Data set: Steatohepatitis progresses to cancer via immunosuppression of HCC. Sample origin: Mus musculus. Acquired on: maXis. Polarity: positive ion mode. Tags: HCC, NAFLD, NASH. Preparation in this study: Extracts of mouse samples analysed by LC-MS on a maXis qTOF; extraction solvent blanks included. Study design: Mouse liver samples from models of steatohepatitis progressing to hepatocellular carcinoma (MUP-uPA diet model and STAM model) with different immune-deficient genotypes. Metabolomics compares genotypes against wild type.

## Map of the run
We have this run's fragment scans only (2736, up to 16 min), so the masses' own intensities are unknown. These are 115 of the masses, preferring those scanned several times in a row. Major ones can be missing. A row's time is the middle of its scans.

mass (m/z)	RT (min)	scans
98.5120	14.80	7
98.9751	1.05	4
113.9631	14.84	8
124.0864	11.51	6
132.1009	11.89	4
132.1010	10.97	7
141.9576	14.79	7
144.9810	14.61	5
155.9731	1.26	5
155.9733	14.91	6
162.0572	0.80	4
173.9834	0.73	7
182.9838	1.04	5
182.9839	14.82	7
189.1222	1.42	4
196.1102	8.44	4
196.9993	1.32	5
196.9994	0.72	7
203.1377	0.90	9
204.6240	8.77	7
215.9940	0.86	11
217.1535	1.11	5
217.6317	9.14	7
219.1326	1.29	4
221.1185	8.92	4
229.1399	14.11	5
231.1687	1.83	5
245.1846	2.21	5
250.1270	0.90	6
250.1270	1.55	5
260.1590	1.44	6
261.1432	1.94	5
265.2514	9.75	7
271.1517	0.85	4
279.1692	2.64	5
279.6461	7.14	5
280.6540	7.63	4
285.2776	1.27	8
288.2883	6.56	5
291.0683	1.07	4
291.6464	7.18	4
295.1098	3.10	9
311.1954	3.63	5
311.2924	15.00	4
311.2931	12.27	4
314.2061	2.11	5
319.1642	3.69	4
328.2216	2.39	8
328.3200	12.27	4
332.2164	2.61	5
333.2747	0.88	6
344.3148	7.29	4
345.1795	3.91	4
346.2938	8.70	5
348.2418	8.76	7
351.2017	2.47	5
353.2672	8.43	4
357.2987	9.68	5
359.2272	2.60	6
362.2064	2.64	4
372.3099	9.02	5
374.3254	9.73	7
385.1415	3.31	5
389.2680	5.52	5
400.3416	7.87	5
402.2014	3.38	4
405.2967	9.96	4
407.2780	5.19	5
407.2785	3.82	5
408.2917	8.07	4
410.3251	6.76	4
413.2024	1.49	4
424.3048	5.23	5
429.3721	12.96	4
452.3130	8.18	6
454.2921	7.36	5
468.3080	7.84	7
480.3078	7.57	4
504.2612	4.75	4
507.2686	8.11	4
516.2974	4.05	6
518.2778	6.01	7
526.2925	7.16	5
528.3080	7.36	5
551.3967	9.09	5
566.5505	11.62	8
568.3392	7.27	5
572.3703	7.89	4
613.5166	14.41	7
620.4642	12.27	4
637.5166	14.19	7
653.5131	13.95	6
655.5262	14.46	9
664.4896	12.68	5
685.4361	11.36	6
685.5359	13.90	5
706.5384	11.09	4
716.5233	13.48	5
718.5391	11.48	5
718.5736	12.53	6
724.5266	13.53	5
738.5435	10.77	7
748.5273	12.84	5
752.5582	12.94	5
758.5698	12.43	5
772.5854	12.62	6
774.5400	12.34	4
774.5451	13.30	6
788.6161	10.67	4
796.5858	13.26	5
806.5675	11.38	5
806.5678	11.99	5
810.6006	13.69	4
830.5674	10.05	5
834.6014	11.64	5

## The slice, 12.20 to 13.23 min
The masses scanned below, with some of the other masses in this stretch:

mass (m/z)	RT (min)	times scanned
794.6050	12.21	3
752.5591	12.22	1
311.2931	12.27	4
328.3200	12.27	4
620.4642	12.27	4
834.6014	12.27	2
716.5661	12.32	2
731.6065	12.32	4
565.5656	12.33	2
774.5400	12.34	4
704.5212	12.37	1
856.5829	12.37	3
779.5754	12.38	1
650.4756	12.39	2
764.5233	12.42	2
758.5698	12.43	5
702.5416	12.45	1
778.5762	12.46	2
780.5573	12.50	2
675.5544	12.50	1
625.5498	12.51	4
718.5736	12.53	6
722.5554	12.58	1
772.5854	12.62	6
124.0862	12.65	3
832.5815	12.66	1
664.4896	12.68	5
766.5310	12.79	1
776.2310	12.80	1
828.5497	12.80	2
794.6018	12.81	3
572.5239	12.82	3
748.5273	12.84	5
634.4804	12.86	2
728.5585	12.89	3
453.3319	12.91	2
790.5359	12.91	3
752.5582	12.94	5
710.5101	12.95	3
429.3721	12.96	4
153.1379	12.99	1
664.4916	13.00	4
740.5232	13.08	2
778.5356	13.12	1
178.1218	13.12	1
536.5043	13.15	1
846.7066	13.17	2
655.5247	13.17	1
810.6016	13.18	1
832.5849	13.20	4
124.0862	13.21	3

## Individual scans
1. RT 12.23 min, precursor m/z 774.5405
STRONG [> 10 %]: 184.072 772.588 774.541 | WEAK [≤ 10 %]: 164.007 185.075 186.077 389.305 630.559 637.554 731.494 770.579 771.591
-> Best ion formula, uncertain: C45H77NO7P+. (p = 0.76). Class: Glycerophospholipids. This scan alone may not settle the call.
Peak formulas, by exact mass:
184.072 C5H15NO4P+
389.305 C25H41O3+
630.559 C44H72NO+
637.554 C43H73O3+
731.494 C43H72O7P+ (loss of C2H5N)
774.541 C45H77NO7P+ precursor

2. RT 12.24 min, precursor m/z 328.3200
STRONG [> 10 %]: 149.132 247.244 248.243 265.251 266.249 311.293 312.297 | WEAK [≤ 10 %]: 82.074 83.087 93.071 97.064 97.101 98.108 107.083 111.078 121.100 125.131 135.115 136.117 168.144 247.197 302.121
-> Tentatively the lipid FA 18:1 ethyl ester (C20H38O2, [M+NH4]+). This scan alone may not settle the call. (p = 0.54).
Peak formulas, by exact mass:
97.064 C6H9O+
97.101 C7H13+
121.100 C9H13+
125.131 C9H17+
149.132 C11H17+
265.251 C18H33O+
311.293 C20H39O2+ (loss of NH3)

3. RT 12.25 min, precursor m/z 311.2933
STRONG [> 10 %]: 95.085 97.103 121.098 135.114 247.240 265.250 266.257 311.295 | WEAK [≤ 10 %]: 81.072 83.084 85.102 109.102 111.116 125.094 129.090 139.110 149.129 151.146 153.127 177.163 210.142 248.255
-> Comes out with scan 2, and the two masses fit one molecule, C20H38O2, as [M+NH4]+ there and [M+H]+ here. So this ion is probably C20H39O2+.
Peak formulas, by exact mass:
85.102 C6H13+
95.085 C7H11+
109.102 C8H13+
111.116 C8H15+
129.090 C7H13O2+
151.146 C11H19+
153.127 C10H17O+
247.240 C18H31+
265.250 C18H33O+ (loss of C2H6O)
311.295 C20H39O2+ precursor

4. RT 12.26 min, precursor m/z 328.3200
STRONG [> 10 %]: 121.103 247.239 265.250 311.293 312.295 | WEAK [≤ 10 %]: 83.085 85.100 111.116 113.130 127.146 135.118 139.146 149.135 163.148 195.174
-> Tentatively the lipid FA 18:1 ethyl ester (C20H38O2, [M+NH4]+). This scan alone may not settle the call. (p = 0.54).
Peak formulas, by exact mass:
83.085 C6H11+
85.100 C6H13+
111.116 C8H15+
163.148 C12H19+
265.250 C18H33O+
311.293 C20H39O2+ (loss of NH3)

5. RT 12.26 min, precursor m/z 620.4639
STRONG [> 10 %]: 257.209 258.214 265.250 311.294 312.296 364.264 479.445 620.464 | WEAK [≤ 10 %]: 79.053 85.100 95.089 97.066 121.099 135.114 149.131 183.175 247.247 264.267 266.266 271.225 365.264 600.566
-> Ion formula C33H67NO7P+; adduct and structure open. (p = 0.98). Class: Glycerophospholipids. This scan alone may not settle the call.
Peak formulas, by exact mass:
85.100 C6H13+
149.131 C11H17+
183.175 C12H23O+
257.209 C15H29O3+
264.267 C18H34N+
265.250 C18H33O+
271.225 C16H31O3+
311.294 C20H39O2+
479.445 C31H59O3+
620.464 C33H67NO7P+ precursor

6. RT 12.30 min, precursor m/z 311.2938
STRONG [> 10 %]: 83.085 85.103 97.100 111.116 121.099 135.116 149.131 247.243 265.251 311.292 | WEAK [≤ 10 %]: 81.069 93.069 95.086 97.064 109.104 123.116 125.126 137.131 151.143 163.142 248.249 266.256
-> Elutes with scan 2, and the two masses fit one molecule, C20H38O2, as [M+NH4]+ there and [M+H]+ here. So this ion is probably C20H39O2+.
Peak formulas, by exact mass:
81.069 C6H9+
83.085 C6H11+
93.069 C7H9+
95.086 C7H11+
97.064 C6H9O+
97.100 C7H13+
111.116 C8H15+
123.116 C9H15+
135.116 C10H15+
137.131 C10H17+
149.131 C11H17+
247.243 C18H31+
265.251 C18H33O+ (loss of C2H6O)
311.292 C20H39O2+ precursor

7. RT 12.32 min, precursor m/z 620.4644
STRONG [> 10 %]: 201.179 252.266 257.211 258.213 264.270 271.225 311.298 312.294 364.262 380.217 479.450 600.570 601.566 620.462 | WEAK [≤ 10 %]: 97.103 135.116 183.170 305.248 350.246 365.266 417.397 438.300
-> C33H67NO7P+; most likely C33H66NO7P as [M+H]+. No structure assigned. (p = 0.93). Class: Glycerophospholipids. This scan alone may not settle the call.
Peak formulas, by exact mass:
135.116 C10H15+
252.266 C17H34N+
257.211 C15H29O3+
271.225 C16H31O3+
305.248 C20H33O2+
350.246 C17H37NO4P+
364.262 C18H39NO4P+
380.217 C17H35NO6P+
620.462 C33H67NO7P+ precursor

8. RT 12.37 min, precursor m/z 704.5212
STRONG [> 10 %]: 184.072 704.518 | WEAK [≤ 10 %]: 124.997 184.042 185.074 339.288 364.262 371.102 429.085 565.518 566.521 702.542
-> Lipid: PC 30:1 (C38H74NO8P, [M+H]+). Sum composition; the individual chains are not resolved.
Peak formulas, by exact mass:
184.072 C5H15NO4P+
339.288 C21H39O3+
565.518 C36H69O4+
704.518 C38H75NO8P+ precursor

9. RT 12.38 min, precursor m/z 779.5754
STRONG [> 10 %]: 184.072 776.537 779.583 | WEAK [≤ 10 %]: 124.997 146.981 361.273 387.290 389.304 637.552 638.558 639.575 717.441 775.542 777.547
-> Best ion formula, uncertain: C45H81NO7P+. What was isolated is the M+1 isotope of that ion. (p = 0.60)

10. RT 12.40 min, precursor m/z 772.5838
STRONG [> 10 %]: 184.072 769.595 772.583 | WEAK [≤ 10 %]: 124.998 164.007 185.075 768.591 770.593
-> Ion formula C43H83NO8P+; adduct and structure open. (p = 0.99). Class: Glycerophospholipids.
Peak formulas, by exact mass:
124.998 C2H6O4P+
184.072 C5H15NO4P+
772.583 C43H83NO8P+ precursor

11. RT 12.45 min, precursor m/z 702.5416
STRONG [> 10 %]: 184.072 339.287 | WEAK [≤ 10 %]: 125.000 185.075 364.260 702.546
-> Ion formula C39H77NO7P+; adduct and structure open. (p = 0.96). Class: Glycerophospholipids.
Peak formulas, by exact mass:
125.000 C2H6O4P+
184.072 C5H15NO4P+
339.287 C21H39O3+
702.546 C39H77NO7P+ precursor

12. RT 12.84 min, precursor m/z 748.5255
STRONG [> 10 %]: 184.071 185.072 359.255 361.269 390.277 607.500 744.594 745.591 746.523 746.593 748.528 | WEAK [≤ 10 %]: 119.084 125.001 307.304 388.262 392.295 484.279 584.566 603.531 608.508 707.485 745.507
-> Ion formula C43H75NO7P+; adduct and structure open. (p = 0.98). Class: Glycerophospholipids.
Peak formulas, by exact mass:
359.255 C23H35O3+
392.295 C27H38NO+
484.279 C25H43NO6P+
603.531 C39H71O4+
748.528 C43H75NO7P+ precursor

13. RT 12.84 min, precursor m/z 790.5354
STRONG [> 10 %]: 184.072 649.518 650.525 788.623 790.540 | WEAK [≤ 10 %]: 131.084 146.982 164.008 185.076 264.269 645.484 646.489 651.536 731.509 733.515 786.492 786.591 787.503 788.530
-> Ion formula C45H77NO8P+; adduct and structure open. (p = 0.98). Class: Glycerophospholipids.
Peak formulas, by exact mass:
131.084 C10H11+
184.072 C5H15NO4P+
264.269 C18H34N+
649.518 C43H69O4+
650.525 C39H73NO4P+
733.515 C43H74O7P+ (loss of C2H3NO)
790.540 C45H77NO8P+ precursor

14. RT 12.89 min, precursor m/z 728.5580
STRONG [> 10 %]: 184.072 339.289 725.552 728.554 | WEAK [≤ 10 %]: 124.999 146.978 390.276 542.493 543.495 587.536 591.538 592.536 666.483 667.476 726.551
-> C41H79NO7P+; most likely C41H78NO7P as [M+H]+. No structure assigned. (p = 0.79). Class: Glycerophospholipids.
Peak formulas, by exact mass:
184.072 C5H15NO4P+
339.289 C21H39O3+
542.493 C36H64NO2+
666.483 C38H69NO6P+
728.554 C41H79NO7P+ precursor

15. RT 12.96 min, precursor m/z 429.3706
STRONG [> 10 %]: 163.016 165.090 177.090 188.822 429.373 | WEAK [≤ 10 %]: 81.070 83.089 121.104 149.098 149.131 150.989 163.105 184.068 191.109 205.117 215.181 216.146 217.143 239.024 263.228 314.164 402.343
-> Best ion formula, uncertain: C29H49O2+.

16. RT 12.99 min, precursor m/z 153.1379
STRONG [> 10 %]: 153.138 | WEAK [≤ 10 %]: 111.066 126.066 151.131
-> Best ion formula, uncertain: C9H17N2+.

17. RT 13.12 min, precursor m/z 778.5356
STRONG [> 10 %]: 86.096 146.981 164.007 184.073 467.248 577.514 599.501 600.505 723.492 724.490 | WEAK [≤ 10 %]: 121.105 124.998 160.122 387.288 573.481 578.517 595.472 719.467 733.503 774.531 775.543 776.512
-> Likely the lipid PC 34:3 (C42H78NO8P, [M+Na]+). Another ion of the same compound would help confirm this. (p = 0.73).
Peak formulas, by exact mass:
86.096 C5H12N+
146.981 C2H5NaO4P+
164.007 C2H8NNaO4P+

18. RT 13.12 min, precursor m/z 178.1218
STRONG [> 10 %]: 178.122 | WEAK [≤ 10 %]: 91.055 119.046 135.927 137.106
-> Ion formula C11H16NO+; adduct and structure open.

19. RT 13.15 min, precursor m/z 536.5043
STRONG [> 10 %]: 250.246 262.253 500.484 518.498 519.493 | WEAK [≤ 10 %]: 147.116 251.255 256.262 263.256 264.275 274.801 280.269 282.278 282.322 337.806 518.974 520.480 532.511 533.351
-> C34H66NO3+; most likely C34H65NO3 as [M+H]+. No structure assigned. (p = 0.91). Class: Sphingolipids. This scan alone may not settle the call.
Peak formulas, by exact mass:
256.262 C16H34NO+
262.253 C18H32N+
282.278 C18H36NO+
500.484 C34H62NO+ (loss of 2 H2O)

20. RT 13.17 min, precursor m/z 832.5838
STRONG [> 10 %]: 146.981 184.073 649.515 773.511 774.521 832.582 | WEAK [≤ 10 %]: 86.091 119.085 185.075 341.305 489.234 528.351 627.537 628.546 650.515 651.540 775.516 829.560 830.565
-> Best ion formula, uncertain: C46H84NNaO8P+. (p = 0.61). Class: Glycerophospholipids.
Peak formulas, by exact mass:
146.981 C2H5NaO4P+
489.234 C25H39NaO6P+
651.540 C38H77NaO4P+
773.511 C43H75NaO8P+ (loss of C3H9N)
832.582 C46H84NNaO8P+ precursor

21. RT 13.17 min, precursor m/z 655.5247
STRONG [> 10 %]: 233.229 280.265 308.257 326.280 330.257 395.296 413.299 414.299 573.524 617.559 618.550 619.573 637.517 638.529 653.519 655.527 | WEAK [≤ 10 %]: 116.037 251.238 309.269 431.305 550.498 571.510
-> Best ion formula, uncertain: C37H71N2O7+. This scan alone may not settle the call.

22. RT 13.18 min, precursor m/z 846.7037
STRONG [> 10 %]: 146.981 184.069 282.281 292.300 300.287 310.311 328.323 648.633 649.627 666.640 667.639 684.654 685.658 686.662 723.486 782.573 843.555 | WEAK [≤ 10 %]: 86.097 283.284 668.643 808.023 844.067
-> Ion formula C48H96NO10+; adduct and structure open. This scan alone may not settle the call. (p = 0.97).
Peak formulas, by exact mass:
292.300 C20H38N+
300.287 C18H38NO2+
310.311 C20H40NO+
649.627 C46H81O+
666.640 C42H84NO4+
667.639 C46H83O2+

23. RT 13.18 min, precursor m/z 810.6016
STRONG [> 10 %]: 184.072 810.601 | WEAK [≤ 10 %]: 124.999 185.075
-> [M+H]+ of PC 38:4, C46H84NO8P (rule-based lipid annotation).
Peak formulas, by exact mass:
184.072 C5H15NO4P+
810.601 C46H85NO8P+ precursor

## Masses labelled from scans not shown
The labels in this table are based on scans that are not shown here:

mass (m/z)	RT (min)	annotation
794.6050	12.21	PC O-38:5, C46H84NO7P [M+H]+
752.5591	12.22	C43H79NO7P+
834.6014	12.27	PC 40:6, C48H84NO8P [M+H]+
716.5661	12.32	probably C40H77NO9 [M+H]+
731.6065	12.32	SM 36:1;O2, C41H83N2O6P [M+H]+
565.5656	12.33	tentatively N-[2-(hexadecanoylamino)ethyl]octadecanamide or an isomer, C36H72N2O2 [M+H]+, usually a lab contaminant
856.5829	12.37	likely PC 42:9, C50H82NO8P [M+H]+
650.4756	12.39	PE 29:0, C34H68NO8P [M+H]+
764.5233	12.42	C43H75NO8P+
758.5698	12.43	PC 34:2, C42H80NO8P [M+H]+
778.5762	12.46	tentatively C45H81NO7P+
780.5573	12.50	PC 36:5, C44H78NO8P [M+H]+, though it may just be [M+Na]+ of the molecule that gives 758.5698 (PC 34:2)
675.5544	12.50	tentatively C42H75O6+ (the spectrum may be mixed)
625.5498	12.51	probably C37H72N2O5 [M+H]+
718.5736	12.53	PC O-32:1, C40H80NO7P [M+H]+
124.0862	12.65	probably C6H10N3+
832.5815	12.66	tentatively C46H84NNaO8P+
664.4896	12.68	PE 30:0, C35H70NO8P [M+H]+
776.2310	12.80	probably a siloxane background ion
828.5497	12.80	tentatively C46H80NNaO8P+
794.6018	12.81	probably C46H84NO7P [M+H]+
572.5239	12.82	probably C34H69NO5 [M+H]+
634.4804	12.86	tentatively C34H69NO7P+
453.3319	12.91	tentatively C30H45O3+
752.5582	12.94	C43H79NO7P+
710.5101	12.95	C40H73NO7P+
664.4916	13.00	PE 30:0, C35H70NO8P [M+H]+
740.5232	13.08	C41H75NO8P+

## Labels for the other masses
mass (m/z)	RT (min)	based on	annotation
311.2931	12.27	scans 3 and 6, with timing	probably [M+H]+ of the molecule that gives 328.3200 (tentatively FA 18:1 ethyl ester)
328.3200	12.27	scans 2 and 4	tentatively FA 18:1 ethyl ester, C20H38O2 [M+NH4]+
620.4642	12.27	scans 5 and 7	probably C33H66NO7P [M+H]+
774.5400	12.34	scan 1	tentatively C45H77NO7P+
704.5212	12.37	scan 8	PC 30:1, C38H74NO8P [M+H]+
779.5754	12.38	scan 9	perhaps an isotope peak of C45H81NO7P+
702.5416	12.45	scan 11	C39H77NO7P+
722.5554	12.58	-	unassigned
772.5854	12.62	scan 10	C43H83NO8P+
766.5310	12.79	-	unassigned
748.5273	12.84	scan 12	C43H75NO7P+
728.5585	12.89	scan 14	probably C41H78NO7P [M+H]+
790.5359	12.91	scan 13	C45H77NO8P+
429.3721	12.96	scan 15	tentatively C29H49O2+
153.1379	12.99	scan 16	tentatively C9H17N2+
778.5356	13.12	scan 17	likely PC 34:3, C42H78NO8P [M+Na]+
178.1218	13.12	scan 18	probably C11H16NO+
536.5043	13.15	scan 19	probably C34H65NO3 [M+H]+
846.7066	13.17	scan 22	probably C48H96NO10+
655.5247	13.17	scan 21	tentatively C37H71N2O7+
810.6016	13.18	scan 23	PC 38:4, C46H84NO8P [M+H]+
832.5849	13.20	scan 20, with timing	probably [M+Na]+ of the molecule that gives 810.6016 (PC 38:4)
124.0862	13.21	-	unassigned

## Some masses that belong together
- At 12.27 min, 2 masses probably come from one molecule, tentatively FA 18:1 ethyl ester (C20H38O2): 328.3200 [M+NH4]+ and 311.2931 [M+H]+.
- At 13.18 min, 2 masses probably come from one molecule, PC 38:4 (C46H84NO8P): 810.6016 [M+H]+ and 832.5849 [M+Na]+.